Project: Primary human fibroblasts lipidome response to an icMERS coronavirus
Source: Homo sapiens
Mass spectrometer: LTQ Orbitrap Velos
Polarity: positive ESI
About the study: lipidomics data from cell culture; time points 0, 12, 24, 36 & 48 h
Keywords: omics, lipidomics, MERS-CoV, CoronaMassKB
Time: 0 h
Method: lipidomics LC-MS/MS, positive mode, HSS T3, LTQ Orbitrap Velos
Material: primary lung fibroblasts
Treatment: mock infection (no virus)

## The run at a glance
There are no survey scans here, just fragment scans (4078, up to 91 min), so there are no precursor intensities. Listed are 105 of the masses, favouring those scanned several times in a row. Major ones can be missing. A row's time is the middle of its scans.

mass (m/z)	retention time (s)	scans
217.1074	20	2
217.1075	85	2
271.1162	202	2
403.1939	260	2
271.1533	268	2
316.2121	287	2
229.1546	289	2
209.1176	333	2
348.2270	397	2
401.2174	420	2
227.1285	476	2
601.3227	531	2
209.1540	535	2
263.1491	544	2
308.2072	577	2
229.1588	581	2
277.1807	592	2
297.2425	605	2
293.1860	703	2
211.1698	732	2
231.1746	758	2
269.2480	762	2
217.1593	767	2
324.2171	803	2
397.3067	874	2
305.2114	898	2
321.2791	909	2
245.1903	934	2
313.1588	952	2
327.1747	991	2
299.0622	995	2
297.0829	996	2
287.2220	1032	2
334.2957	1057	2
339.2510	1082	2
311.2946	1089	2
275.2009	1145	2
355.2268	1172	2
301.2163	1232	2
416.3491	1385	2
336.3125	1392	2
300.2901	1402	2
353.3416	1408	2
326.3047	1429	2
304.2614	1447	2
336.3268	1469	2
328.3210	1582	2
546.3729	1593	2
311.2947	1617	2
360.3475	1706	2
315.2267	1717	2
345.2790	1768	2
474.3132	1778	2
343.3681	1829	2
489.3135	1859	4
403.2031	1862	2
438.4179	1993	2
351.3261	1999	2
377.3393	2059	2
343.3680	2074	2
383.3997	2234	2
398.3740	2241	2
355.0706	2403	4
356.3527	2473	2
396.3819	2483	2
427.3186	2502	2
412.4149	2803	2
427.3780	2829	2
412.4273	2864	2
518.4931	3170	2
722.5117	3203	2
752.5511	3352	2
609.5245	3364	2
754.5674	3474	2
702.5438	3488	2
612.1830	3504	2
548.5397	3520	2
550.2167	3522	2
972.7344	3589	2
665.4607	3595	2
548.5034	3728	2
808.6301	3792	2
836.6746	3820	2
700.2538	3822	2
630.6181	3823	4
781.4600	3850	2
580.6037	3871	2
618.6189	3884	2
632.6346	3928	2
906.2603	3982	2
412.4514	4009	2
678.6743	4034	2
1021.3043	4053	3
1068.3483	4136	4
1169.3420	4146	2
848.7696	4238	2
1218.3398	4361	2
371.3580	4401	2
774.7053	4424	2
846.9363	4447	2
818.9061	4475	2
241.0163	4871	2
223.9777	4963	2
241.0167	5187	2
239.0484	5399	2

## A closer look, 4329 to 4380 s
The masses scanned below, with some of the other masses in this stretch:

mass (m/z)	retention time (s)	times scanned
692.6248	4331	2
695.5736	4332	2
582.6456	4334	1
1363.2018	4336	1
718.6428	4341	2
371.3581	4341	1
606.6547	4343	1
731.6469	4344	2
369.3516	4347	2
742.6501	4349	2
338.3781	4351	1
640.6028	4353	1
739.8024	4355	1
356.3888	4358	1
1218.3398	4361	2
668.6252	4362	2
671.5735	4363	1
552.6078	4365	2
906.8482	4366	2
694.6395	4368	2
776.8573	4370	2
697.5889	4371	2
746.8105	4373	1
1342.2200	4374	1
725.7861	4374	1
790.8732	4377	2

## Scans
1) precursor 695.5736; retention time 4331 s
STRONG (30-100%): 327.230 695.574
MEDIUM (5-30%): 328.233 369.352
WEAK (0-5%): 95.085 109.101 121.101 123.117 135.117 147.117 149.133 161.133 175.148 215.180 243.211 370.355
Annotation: Likely the lipid CE 20:4 (C47H76O2, [M+Na]+).
Peak assignments: 327.230 C20H32NaO2+; 369.352 C27H45+; 695.574 C47H76NaO2+ (precursor)

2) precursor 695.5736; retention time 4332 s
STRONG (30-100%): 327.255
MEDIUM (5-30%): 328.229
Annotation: The ion is C47H76NaO2+. This scan alone may not settle the call. Much of the strong signal is not assigned to this ion.

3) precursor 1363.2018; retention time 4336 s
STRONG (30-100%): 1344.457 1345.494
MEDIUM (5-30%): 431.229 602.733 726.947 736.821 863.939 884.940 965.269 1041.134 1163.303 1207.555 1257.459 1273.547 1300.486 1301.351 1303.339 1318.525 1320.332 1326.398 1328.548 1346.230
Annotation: Best ion formula, uncertain: C94H156NO4+. Another ion of the same compound would help confirm this. Much of the strong signal is not assigned to this ion.

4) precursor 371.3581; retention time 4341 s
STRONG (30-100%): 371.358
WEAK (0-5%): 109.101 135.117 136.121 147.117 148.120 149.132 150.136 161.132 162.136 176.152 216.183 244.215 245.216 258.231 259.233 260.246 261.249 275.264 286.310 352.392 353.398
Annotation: By mass alone: 161.132 C12H17+, 149.132 C11H17+, 147.117 C11H15+, 135.117 C10H15+, 109.101 C8H13+. No confident formula. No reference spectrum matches.

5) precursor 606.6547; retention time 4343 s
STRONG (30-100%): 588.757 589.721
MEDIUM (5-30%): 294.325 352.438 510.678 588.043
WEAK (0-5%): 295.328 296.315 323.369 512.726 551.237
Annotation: Likely inorganic or metal-containing ion.

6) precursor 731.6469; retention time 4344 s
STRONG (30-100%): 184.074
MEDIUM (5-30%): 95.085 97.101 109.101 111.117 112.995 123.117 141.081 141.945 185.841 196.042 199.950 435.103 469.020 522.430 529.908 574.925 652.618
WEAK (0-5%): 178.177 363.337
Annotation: By mass alone: 123.117 C9H15+, 111.117 C8H15+, 109.101 C8H13+, 97.101 C7H13+, 95.085 C7H11+. No confident formula. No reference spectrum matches.

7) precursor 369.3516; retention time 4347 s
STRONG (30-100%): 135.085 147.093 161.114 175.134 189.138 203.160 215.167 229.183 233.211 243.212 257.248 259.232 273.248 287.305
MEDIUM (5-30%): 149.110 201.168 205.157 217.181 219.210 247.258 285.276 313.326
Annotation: The ion is C27H45+. This scan alone may not settle the call. Much of the strong signal is not assigned to this ion.

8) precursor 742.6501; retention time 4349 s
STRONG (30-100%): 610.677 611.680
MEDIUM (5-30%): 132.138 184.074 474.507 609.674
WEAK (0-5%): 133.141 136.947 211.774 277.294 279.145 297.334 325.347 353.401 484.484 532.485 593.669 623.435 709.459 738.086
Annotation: Best ion formula, uncertain: C51H84NO2+. This scan alone may not settle the call. Much of the strong signal is not assigned to this ion.

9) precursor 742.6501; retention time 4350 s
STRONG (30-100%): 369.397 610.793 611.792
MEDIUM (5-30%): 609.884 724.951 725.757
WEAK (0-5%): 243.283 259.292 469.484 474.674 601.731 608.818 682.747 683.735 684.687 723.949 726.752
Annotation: Best ion formula, uncertain: C51H84NO2+. This scan alone may not settle the call.

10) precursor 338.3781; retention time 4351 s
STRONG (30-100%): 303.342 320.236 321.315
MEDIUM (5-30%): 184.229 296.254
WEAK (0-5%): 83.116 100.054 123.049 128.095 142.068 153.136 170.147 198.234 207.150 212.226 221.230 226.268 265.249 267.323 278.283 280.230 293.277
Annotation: Best ion formula, uncertain: C23H48N+. This scan alone may not settle the call. Much of the strong signal is not assigned to this ion.

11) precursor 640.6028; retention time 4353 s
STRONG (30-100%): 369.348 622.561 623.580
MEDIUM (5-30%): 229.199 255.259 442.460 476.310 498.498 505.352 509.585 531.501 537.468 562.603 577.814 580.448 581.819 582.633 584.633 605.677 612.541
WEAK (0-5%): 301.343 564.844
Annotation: Best ion formula, uncertain: C43H78NO2+.

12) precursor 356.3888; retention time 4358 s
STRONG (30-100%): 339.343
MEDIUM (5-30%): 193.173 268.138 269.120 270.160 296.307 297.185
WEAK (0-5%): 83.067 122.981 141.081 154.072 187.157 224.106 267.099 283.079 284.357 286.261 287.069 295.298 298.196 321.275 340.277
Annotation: The ion is C23H50NO+. This scan alone may not settle the call. Much of the strong signal is not assigned to this ion.

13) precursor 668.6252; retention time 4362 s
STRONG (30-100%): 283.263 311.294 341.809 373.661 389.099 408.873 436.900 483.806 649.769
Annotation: Likely inorganic or metal-containing ion.

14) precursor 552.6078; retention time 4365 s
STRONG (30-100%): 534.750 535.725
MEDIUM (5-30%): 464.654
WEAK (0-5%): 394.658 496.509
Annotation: Best ion formula, uncertain: C37H78NO+.

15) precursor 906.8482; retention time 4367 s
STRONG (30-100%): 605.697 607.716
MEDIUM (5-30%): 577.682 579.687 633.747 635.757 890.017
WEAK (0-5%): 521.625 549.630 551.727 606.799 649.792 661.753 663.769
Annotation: Ion C57H112NO6+, likely [M+NH4]+ of C57H108O6; structure open.
Peak assignments: 605.697 C43H89+

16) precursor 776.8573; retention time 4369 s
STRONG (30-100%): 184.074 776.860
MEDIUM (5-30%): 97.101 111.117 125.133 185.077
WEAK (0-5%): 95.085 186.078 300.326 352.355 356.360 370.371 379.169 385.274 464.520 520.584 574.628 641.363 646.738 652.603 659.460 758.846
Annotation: By mass alone: 125.133 C9H17+, 111.117 C8H15+, 97.101 C7H13+. No confident formula. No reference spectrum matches.

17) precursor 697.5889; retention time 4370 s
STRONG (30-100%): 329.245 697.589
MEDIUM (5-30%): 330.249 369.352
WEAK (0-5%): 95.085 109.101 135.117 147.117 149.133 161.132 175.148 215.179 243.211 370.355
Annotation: Ion C47H78NaO2+, likely [M+Na]+ of C47H78O2; structure open. Likely class: Steroids and steroid derivatives.
Peak assignments: 329.245 C20H34NaO2+; 369.352 C27H45+; 697.589 C47H78NaO2+ (precursor)

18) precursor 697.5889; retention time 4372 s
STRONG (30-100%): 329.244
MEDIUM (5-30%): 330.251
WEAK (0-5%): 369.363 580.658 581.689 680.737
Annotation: Best ion formula, uncertain: C44H77N2O4+.
Peak assignments: 329.244 C17H33N2O4+

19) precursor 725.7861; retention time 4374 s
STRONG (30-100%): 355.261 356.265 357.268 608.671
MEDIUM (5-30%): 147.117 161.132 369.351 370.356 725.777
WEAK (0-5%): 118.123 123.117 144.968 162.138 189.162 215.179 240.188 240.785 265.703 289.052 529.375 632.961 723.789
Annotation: By mass alone: 161.132 C12H17+, 147.117 C11H15+. No confident formula. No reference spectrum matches.

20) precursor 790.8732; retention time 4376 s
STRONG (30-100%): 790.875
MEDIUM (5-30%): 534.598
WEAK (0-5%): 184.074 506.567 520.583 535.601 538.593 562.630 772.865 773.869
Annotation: [M+H]+ of C54H111NO; a weak lead is N,N-dioctadecyloctadecan-1-amine oxide, CCCCCCCCCCCCCCCCCC[N+]([O-])(CCCCCCCCCCCCCCCCCC)CCCCCCCCCCCCCCCCCC or something close to it.
Peak assignments: 506.567 C35H72N+; 520.583 C36H74N+; 534.598 C37H76N+; 538.593 C36H76NO+; 562.630 C39H80N+; 772.865 C54H110N+ loss of H2O; 790.875 C54H112NO+ (precursor)

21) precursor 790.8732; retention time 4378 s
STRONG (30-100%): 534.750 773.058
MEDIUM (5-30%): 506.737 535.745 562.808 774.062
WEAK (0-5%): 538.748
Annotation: Best ion formula, uncertain: C54H112NO+. This scan alone may not settle the call.

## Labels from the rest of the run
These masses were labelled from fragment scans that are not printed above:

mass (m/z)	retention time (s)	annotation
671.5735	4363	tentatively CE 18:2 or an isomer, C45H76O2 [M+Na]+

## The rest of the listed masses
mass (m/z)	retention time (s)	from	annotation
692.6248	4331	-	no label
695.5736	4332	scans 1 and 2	likely CE 20:4, C47H76O2 [M+Na]+
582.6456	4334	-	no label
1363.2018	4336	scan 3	tentatively C94H156NO4+ (the spectrum may be mixed)
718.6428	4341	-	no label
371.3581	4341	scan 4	no label
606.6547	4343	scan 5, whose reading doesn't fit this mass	no label
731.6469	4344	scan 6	no label
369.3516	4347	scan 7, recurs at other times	probably C27H45+ (the spectrum may be mixed) (perhaps background, or a peak's tail)
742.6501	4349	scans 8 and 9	tentatively C51H84NO2+ (the spectrum may be mixed)
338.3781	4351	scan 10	tentatively C23H48N+ (the spectrum may be mixed)
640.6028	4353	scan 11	tentatively C43H78NO2+
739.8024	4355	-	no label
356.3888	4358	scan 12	probably C23H50NO+ (the spectrum may be mixed)
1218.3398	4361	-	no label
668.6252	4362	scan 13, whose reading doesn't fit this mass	no label
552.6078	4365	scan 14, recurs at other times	tentatively C37H78NO+ (perhaps background, or a peak's tail)
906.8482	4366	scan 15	probably C57H108O6 [M+NH4]+
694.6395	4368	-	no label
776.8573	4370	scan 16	no label
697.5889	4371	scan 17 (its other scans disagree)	probably C47H78O2 [M+Na]+
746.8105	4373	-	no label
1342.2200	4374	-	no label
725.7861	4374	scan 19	no label
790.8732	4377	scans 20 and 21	tentatively N,N-dioctadecyloctadecan-1-amine oxide or an isomer, C54H111NO [M+H]+, usually a lab contaminant